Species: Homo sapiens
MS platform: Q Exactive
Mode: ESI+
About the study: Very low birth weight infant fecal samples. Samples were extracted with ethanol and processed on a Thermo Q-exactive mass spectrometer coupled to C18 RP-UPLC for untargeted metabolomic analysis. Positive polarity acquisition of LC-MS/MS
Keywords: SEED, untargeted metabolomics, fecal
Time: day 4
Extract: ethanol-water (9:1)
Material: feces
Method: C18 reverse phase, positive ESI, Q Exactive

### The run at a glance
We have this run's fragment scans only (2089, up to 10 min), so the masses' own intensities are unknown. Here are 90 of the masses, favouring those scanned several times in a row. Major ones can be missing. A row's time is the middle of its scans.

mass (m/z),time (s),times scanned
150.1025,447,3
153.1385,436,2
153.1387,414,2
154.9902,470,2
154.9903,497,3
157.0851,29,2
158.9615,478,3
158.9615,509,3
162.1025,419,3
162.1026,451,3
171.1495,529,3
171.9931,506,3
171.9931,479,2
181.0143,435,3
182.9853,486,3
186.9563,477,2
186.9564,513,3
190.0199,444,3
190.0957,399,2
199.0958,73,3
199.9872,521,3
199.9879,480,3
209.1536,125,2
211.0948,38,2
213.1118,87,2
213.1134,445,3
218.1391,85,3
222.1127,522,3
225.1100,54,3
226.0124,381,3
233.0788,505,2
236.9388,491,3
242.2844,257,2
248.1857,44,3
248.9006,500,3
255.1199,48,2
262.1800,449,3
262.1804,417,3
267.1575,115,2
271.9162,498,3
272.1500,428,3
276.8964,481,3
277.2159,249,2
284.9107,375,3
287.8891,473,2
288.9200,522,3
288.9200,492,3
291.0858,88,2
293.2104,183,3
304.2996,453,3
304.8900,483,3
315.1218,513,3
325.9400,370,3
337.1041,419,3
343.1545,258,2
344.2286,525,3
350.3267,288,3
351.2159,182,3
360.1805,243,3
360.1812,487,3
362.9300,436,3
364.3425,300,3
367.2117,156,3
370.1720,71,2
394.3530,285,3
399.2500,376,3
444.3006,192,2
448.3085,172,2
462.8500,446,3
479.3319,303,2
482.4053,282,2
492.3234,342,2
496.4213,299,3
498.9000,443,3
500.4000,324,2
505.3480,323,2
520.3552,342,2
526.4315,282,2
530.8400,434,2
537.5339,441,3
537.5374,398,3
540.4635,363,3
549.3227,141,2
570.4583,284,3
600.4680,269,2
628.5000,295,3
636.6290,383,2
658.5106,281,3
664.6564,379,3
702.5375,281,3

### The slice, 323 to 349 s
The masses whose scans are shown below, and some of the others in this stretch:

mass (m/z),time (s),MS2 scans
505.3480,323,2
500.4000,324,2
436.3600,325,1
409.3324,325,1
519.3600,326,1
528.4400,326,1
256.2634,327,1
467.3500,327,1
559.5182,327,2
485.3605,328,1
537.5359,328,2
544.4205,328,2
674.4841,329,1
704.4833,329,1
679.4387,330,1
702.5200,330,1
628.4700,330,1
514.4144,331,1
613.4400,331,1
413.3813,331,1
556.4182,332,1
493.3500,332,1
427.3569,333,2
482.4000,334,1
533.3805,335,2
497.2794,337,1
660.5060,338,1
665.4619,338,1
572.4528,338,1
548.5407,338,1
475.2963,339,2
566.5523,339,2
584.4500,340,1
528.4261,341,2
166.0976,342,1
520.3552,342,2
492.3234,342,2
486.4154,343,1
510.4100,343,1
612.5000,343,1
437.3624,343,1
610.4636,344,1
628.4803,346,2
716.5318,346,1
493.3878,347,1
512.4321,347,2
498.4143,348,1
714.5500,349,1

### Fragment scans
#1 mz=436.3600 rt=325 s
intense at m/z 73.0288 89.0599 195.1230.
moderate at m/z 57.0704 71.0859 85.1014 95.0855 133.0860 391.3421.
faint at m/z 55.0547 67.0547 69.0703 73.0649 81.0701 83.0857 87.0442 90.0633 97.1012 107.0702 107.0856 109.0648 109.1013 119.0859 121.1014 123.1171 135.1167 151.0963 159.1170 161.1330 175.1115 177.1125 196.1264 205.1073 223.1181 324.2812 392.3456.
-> Likely formula C23H46O6 ([M+NH4]+, ion C23H50NO6+). Estimated probability 0.88. Class: Carboxylic acids and derivatives.
Candidates for C23H46O6 [M+NH4]+, with the chance of each:
  CCCCCCCCCCCCCCOCCOCCOCCOCCOC=O (in silico): 0.21
  other: 0.79
Peak formulas, by exact mass:
  391.3421 C22H47O5+
  223.1181 C9H19O6+
  195.1230 C8H19O5+
  151.0963 C6H15O4+
  109.1013 C8H13+
  107.0702 C4H11O3+
  97.1012 C7H13+
  95.0855 C7H11+
  85.1014 C6H13+
  83.0857 C6H11+
  81.0701 C6H9+
  73.0288 C3H5O2+
  71.0859 C5H11+
  69.0703 C5H9+
  57.0704 C4H9+

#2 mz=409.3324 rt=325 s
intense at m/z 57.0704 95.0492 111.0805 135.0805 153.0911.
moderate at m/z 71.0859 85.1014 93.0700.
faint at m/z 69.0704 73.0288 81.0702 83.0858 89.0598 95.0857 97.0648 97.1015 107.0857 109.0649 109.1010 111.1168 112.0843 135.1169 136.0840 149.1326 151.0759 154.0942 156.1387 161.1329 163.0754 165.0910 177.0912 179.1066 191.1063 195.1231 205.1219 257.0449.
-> Best ion formula, uncertain: C25H45O4+. This scan alone may not settle the call. Estimated probability 0.90.
Peak formulas, by exact mass:
  177.0912 C11H13O2+
  165.0910 C10H13O2+
  153.0911 C9H13O2+
  151.0759 C9H11O2+
  135.0805 C9H11O+
  111.0805 C7H11O+
  109.1010 C8H13+
  109.0649 C7H9O+
  107.0857 C8H11+
  97.1015 C7H13+
  95.0857 C7H11+
  95.0492 C6H7O+
  93.0700 C7H9+
  85.1014 C6H13+
  83.0858 C6H11+
  81.0702 C6H9+
  73.0288 C3H5O2+
  71.0859 C5H11+
  69.0704 C5H9+
  57.0704 C4H9+

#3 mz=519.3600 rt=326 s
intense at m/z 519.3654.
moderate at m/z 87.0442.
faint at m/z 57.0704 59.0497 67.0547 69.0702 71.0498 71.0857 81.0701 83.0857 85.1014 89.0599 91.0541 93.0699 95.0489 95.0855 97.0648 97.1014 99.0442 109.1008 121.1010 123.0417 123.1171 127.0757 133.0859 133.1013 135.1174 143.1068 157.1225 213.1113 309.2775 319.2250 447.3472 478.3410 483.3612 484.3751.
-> Low-mass fragments fit 135.1174 C10H15+, 133.1013 C10H13+, 123.1171 C9H15+, 109.1008 C8H13+, 97.1014 C7H13+, 95.0855 C7H11+, 93.0699 C7H9+, 91.0541 C7H7+, 89.0599 C4H9O2+, 87.0442 C4H7O2+, 85.1014 C6H13+, 83.0857 C6H11+, 81.0701 C6H9+, 71.0857 C5H11+, 71.0498 C4H7O+, 69.0702 C5H9+, 67.0547 C5H7+, 59.0497 C3H7O+, 57.0704 C4H9+. Commonly read as 91.0541 (benzyl or tropylium), 89.0599 (polyethylene glycol unit), though other structures fit. No formula scored well. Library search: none.

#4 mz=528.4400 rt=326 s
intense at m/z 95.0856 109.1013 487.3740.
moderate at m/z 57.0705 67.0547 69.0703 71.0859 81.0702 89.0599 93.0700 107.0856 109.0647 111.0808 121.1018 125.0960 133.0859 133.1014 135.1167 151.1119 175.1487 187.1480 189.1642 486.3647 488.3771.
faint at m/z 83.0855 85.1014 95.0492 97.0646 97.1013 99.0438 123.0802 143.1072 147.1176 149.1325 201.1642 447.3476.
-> Low-mass fragments fit 149.1325 C11H17+, 147.1176 C11H15+, 143.1072 C8H15O2+, 135.1167 C10H15+, 133.1014 C10H13+, 109.1013 C8H13+, 107.0856 C8H11+, 97.1013 C7H13+, 95.0856 C7H11+, 93.0700 C7H9+, 89.0599 C4H9O2+, 85.1014 C6H13+, 83.0855 C6H11+, 81.0702 C6H9+, 71.0859 C5H11+, 69.0703 C5H9+, 67.0547 C5H7+, 57.0705 C4H9+. Commonly read as 89.0599 (polyethylene glycol unit), though other structures fit. No formula scored well. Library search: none.

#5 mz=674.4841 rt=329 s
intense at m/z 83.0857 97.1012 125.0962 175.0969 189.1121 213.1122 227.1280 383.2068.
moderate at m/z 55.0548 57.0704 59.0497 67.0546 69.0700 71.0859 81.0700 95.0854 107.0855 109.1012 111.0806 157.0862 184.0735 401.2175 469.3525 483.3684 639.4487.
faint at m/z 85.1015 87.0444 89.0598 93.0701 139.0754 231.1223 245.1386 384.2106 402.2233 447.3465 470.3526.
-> Best ion formula, uncertain: C36H68NO10+.
Peak formulas, by exact mass:
  639.4487 C36H63O9+
  483.3684 C28H51O6+
  469.3525 C27H49O6+
  401.2175 C20H33O8+
  245.1386 C12H21O5+
  231.1223 C11H19O5+
  227.1280 C12H19O4+
  213.1122 C11H17O4+
  189.1121 C9H17O4+
  175.0969 C8H15O4+
  157.0862 C8H13O3+
  139.0754 C8H11O2+
  125.0962 C8H13O+
  111.0806 C7H11O+
  109.1012 C8H13+
  107.0855 C8H11+
  97.1012 C7H13+
  95.0854 C7H11+
  93.0701 C7H9+
  87.0444 C4H7O2+
  85.1015 C6H13+
  83.0857 C6H11+
  81.0700 C6H9+
  71.0859 C5H11+
  69.0700 C5H9+
  67.0546 C5H7+
  59.0497 C3H7O+
  57.0704 C4H9+
  55.0548 C4H7+

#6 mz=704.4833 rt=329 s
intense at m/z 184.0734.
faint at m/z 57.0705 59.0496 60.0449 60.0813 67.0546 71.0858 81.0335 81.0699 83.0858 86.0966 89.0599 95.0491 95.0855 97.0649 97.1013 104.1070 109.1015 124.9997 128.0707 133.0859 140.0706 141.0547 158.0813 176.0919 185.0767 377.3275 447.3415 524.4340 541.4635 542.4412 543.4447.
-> Low-mass fragments fit 86.0966 C5H12N+, 60.0449 C2H6NO+. Ranked ion formulas (unconfirmed): C37H71NO9P+ 0.17. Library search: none.

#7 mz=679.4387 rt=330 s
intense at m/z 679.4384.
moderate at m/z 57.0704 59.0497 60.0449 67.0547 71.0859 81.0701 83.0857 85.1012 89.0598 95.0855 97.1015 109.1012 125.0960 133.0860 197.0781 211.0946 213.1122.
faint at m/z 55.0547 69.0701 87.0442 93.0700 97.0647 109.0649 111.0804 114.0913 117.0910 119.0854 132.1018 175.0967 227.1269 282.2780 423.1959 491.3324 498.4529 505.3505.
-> Best ion formula, uncertain: C36H64NaO10+.
Peak formulas, by exact mass:
  679.4384 C36H64NaO10+ (precursor)
  491.3324 C27H48NaO6+
  213.1122 C11H17O4+
  211.0946 C9H16NaO4+
  197.0781 C8H14NaO4+
  175.0967 C8H15O4+
  125.0960 C8H13O+
  119.0854 C9H11+
  117.0910 C6H13O2+
  111.0804 C7H11O+
  109.1012 C8H13+
  109.0649 C7H9O+
  97.1015 C7H13+
  97.0647 C6H9O+
  95.0855 C7H11+
  93.0700 C7H9+
  87.0442 C4H7O2+
  85.1012 C6H13+
  83.0857 C6H11+
  81.0701 C6H9+
  71.0859 C5H11+
  69.0701 C5H9+
  67.0547 C5H7+
  59.0497 C3H7O+
  57.0704 C4H9+
  55.0547 C4H7+

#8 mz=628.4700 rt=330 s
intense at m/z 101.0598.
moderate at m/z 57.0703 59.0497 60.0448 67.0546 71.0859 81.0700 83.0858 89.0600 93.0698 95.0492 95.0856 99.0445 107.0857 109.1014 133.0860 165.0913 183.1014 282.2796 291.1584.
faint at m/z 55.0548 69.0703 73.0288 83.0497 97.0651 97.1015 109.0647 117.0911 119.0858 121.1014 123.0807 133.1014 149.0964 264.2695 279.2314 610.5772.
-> Low-mass fragments fit 133.1014 C10H13+, 119.0858 C9H11+, 109.1014 C8H13+, 107.0857 C8H11+, 97.1015 C7H13+, 95.0856 C7H11+, 93.0698 C7H9+, 89.0600 C4H9O2+, 83.0858 C6H11+, 83.0497 C5H7O+, 81.0700 C6H9+, 73.0288 C3H5O2+, 71.0859 C5H11+, 69.0703 C5H9+, 67.0546 C5H7+, 60.0448 C2H6NO+, 59.0497 C3H7O+, 57.0703 C4H9+, 55.0548 C4H7+. Commonly read as 89.0600 (polyethylene glycol unit), though other structures fit. No formula scored well. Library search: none.

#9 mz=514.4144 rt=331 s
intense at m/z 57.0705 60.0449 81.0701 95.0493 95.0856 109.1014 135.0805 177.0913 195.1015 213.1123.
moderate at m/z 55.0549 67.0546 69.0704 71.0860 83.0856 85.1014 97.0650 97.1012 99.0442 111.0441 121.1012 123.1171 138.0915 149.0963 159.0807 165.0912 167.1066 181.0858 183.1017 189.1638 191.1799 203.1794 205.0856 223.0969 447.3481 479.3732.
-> Composition C29H56NO6+; not identified further. This scan alone may not settle the call. Estimated probability 0.91.
Peak formulas, by exact mass:
  479.3732 C29H51O5+
  447.3481 C28H47O4+
  223.0969 C12H15O4+
  213.1123 C11H17O4+
  205.0856 C12H13O3+
  203.1794 C15H23+
  195.1015 C11H15O3+
  191.1799 C14H23+
  189.1638 C14H21+
  183.1017 C10H15O3+
  181.0858 C10H13O3+
  177.0913 C11H13O2+
  167.1066 C10H15O2+
  165.0912 C10H13O2+
  159.0807 C11H11O+
  149.0963 C10H13O+
  135.0805 C9H11O+
  123.1171 C9H15+
  111.0441 C6H7O2+
  109.1014 C8H13+
  99.0442 C5H7O2+
  97.1012 C7H13+
  97.0650 C6H9O+
  95.0856 C7H11+
  95.0493 C6H7O+
  85.1014 C6H13+
  83.0856 C6H11+
  81.0701 C6H9+
  71.0860 C5H11+
  69.0704 C5H9+
  67.0546 C5H7+
  57.0705 C4H9+
  55.0549 C4H7+

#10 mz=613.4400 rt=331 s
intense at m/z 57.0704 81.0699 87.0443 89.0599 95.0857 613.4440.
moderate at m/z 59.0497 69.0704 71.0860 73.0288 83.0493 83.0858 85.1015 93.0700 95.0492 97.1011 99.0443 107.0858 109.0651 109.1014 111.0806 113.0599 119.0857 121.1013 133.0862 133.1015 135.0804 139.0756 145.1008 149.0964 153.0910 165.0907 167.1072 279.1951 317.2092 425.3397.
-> Low-mass fragments fit 145.1008 C11H13+, 133.1015 C10H13+, 119.0857 C9H11+, 109.1014 C8H13+, 107.0858 C8H11+, 97.1011 C7H13+, 95.0857 C7H11+, 93.0700 C7H9+, 89.0599 C4H9O2+, 87.0443 C4H7O2+, 85.1015 C6H13+, 83.0858 C6H11+, 81.0699 C6H9+, 73.0288 C3H5O2+, 71.0860 C5H11+, 69.0704 C5H9+, 59.0497 C3H7O+, 57.0704 C4H9+. Commonly read as 89.0599 (polyethylene glycol unit), though other structures fit. No formula scored well. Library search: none.

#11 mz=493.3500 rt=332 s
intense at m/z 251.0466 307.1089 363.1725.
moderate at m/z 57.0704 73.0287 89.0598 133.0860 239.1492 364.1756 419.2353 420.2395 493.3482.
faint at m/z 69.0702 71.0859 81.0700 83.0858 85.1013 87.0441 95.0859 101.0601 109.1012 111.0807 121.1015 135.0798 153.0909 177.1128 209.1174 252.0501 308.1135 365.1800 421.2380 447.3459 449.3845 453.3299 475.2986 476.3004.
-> Low-mass fragments fit 109.1012 C8H13+, 95.0859 C7H11+, 89.0598 C4H9O2+, 85.1013 C6H13+, 83.0858 C6H11+, 81.0700 C6H9+, 73.0287 C3H5O2+, 71.0859 C5H11+, 57.0704 C4H9+. Commonly read as 89.0598 (polyethylene glycol unit), though other structures fit. No formula scored well. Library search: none.

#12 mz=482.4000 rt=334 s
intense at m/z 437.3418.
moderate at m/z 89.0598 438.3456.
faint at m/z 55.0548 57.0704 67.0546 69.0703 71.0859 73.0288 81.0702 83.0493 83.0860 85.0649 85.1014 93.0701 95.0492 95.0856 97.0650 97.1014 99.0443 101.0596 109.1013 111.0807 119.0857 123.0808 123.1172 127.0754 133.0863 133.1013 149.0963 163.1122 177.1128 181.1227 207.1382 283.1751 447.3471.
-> Precursor loses C2H7N to 437.3418. Low-mass fragments fit 89.0598 C4H9O2+, 81.0702 C6H9+, 71.0859 C5H11+, 57.0704 C4H9+. Commonly read as 89.0598 (polyethylene glycol unit), though other structures fit. No formula scored well. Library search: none.

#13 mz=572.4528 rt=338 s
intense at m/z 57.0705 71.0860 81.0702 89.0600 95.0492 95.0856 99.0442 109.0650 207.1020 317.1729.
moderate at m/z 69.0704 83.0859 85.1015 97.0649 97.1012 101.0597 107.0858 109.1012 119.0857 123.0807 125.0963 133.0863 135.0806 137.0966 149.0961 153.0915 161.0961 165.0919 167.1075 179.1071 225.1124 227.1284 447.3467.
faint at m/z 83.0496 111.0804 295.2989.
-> Likely formula C32H58O7 ([M+NH4]+, ion C32H62NO7+). Estimated probability 0.80.
Peak formulas, by exact mass:
  295.2989 C20H39O+
  227.1284 C12H19O4+
  225.1124 C12H17O4+
  207.1020 C12H15O3+
  179.1071 C11H15O2+
  167.1075 C10H15O2+
  165.0919 C10H13O2+
  161.0961 C11H13O+
  153.0915 C9H13O2+
  149.0961 C10H13O+
  137.0966 C9H13O+
  135.0806 C9H11O+
  125.0963 C8H13O+
  123.0807 C8H11O+
  119.0857 C9H11+
  111.0804 C7H11O+
  109.1012 C8H13+
  109.0650 C7H9O+
  107.0858 C8H11+
  101.0597 C5H9O2+
  99.0442 C5H7O2+
  97.1012 C7H13+
  97.0649 C6H9O+
  95.0856 C7H11+
  95.0492 C6H7O+
  85.1015 C6H13+
  83.0859 C6H11+
  83.0496 C5H7O+
  81.0702 C6H9+
  71.0860 C5H11+
  69.0704 C5H9+
  57.0705 C4H9+

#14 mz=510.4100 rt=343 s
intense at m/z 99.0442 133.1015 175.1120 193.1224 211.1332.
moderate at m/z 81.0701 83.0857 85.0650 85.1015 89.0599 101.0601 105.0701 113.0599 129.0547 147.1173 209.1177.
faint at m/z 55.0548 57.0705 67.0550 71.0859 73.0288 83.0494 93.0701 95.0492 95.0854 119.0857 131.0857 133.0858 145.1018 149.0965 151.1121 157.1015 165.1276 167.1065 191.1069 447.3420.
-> Low-mass fragments fit 157.1015 C12H13+, 147.1173 C11H15+, 145.1018 C11H13+, 133.1015 C10H13+, 131.0857 C10H11+, 119.0857 C9H11+, 105.0701 C8H9+, 95.0854 C7H11+, 93.0701 C7H9+, 89.0599 C4H9O2+, 85.1015 C6H13+, 83.0857 C6H11+, 81.0701 C6H9+, 73.0288 C3H5O2+, 71.0859 C5H11+, 67.0550 C5H7+, 57.0705 C4H9+, 55.0548 C4H7+. Commonly read as 89.0599 (polyethylene glycol unit), though other structures fit. No formula scored well. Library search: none.

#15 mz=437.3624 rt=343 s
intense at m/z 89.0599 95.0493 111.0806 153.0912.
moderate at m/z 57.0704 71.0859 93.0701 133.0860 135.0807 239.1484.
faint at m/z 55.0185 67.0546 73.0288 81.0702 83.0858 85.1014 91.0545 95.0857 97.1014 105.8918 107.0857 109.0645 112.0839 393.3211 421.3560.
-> Best ion formula, uncertain: C27H49O4+. Estimated probability 0.81.
Peak formulas, by exact mass:
  153.0912 C9H13O2+
  135.0807 C9H11O+
  111.0806 C7H11O+
  107.0857 C8H11+
  95.0857 C7H11+
  95.0493 C6H7O+
  93.0701 C7H9+
  91.0545 C7H7+
  85.1014 C6H13+
  83.0858 C6H11+
  81.0702 C6H9+
  73.0288 C3H5O2+
  71.0859 C5H11+
  57.0704 C4H9+

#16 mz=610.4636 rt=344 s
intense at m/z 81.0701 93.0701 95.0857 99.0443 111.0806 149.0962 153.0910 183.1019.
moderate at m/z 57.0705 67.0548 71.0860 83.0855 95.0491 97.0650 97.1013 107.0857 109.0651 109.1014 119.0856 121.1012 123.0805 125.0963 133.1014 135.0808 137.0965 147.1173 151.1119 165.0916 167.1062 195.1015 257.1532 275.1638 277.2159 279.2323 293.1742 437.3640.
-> Likely formula C35H60O7 ([M+NH4]+, ion C35H64NO7+). Estimated probability 0.73.
Candidates for C35H60O7 [M+NH4]+, with the chance of each:
  CCCCCCCCCCCCC(O)C1CCC(C(O)CCCCC(=O)CC2CCCC(CC3=CC(C)OC3=O)O2)O1: 0.19
  CCCCCCCCCCCCC(O)C1CCC(C(O)CCCCCC(=O)C=CCCC(O)CC2=CC(C)OC2=O)O1: 0.03
  other: 0.78
Peak formulas, by exact mass:
  437.3640 C27H49O4+
  293.1742 C17H25O4+
  279.2323 C18H31O2+
  277.2159 C18H29O2+
  275.1638 C17H23O3+
  257.1532 C17H21O2+
  195.1015 C11H15O3+
  183.1019 C10H15O3+
  167.1062 C10H15O2+
  165.0916 C10H13O2+
  153.0910 C9H13O2+
  151.1119 C10H15O+
  149.0962 C10H13O+
  147.1173 C11H15+
  137.0965 C9H13O+
  135.0808 C9H11O+
  133.1014 C10H13+
  125.0963 C8H13O+
  123.0805 C8H11O+
  119.0856 C9H11+
  111.0806 C7H11O+
  109.1014 C8H13+
  109.0651 C7H9O+
  107.0857 C8H11+
  99.0443 C5H7O2+
  97.1013 C7H13+
  97.0650 C6H9O+
  95.0857 C7H11+
  95.0491 C6H7O+
  93.0701 C7H9+
  83.0855 C6H11+
  81.0701 C6H9+
  71.0860 C5H11+
  67.0548 C5H7+
  57.0705 C4H9+

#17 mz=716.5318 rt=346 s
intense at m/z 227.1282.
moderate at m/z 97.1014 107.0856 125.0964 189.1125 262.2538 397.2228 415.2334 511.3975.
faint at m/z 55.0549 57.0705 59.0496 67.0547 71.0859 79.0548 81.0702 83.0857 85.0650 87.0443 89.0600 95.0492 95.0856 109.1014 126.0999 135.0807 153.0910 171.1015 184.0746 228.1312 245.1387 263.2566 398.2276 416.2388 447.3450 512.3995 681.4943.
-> Best ion formula, uncertain: C39H74NO10+.
Peak formulas, by exact mass:
  681.4943 C39H69O9+
  511.3975 C30H55O6+
  415.2334 C21H35O8+
  262.2538 C18H32N+
  245.1387 C12H21O5+
  227.1282 C12H19O4+
  189.1125 C9H17O4+
  171.1015 C9H15O3+
  135.0807 C9H11O+
  125.0964 C8H13O+
  107.0856 C8H11+
  97.1014 C7H13+
  95.0856 C7H11+
  83.0857 C6H11+
  81.0702 C6H9+
  71.0859 C5H11+
  67.0547 C5H7+
  57.0705 C4H9+
  55.0549 C4H7+

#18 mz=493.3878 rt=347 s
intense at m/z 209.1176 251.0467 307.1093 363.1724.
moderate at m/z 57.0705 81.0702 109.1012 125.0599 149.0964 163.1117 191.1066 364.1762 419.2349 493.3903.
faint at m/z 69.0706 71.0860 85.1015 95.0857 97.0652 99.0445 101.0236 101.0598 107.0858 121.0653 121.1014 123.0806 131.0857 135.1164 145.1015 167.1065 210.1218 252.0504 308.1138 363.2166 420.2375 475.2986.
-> Low-mass fragments fit 145.1015 C11H13+, 131.0857 C10H11+, 109.1012 C8H13+, 107.0858 C8H11+, 101.0236 C4H5O3+, 95.0857 C7H11+, 81.0702 C6H9+, 71.0860 C5H11+, 57.0705 C4H9+. No formula scored well. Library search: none.

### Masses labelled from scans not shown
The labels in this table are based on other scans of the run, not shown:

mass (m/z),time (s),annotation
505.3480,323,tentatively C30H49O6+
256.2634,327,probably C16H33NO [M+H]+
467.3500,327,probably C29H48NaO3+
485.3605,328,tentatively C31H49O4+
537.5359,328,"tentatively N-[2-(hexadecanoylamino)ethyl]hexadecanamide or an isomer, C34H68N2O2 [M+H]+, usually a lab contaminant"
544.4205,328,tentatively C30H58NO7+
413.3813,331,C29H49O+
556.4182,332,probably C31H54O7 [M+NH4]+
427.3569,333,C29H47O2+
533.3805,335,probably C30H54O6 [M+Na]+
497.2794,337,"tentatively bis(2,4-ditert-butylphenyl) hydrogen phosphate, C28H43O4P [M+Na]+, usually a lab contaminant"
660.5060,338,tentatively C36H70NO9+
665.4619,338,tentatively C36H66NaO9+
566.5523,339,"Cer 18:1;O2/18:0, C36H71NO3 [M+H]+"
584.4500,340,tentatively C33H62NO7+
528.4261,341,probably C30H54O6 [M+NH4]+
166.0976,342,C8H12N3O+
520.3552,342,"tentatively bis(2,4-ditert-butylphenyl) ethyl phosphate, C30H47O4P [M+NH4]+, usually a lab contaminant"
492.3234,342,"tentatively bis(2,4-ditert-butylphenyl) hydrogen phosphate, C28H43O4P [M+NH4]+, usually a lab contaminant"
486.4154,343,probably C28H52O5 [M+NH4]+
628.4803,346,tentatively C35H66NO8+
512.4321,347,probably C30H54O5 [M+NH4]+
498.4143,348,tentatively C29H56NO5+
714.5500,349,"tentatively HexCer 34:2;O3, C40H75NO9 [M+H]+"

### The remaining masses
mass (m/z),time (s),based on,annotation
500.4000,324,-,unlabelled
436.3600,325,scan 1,probably C23H46O6 [M+NH4]+
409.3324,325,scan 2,tentatively C25H45O4+
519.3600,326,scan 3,unlabelled
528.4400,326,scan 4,unlabelled
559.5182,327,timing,"probably [M+Na]+ of the molecule that gives 537.5359 (tentatively N-[2-(hexadecanoylamino)ethyl]hexadecanamide or an isomer), usually a lab contaminant"
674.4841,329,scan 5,tentatively C36H68NO10+
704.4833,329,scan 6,unlabelled
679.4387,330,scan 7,tentatively C36H64NaO10+
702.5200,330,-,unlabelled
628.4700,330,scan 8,unlabelled
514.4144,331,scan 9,probably C29H56NO6+
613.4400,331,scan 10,unlabelled
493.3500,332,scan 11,unlabelled
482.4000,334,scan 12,unlabelled
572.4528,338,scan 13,probably C32H58O7 [M+NH4]+
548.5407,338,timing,probably [M+H-H2O]+ of the molecule that gives 566.5523 (Cer 18:1;O2/18:0)
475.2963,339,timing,"probably [M+H]+ of the molecule that gives 492.3234 (C28H43O4P), usually a lab contaminant"
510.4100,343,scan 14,unlabelled
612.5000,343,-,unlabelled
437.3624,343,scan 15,tentatively C27H49O4+
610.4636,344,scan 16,probably C35H60O7 [M+NH4]+
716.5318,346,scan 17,tentatively C39H74NO10+
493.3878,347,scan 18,unlabelled

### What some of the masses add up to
- At 328 s, 2 masses probably come from one molecule, tentatively N-[2-(hexadecanoylamino)ethyl]hexadecanamide or an isomer (C34H68N2O2), usually a lab contaminant: 537.5359 [M+H]+ and 559.5182 [M+Na]+.
- At 339 s, 2 masses probably come from one molecule, Cer 18:1;O2/18:0 (C36H71NO3): 566.5523 [M+H]+ and 548.5407 [M+H-H2O]+.
- At 342 s, 2 masses probably come from one molecule, tentatively bis(2,4-ditert-butylphenyl) hydrogen phosphate (C28H43O4P), usually a lab contaminant: 492.3234 [M+NH4]+ and 475.2963 [M+H]+.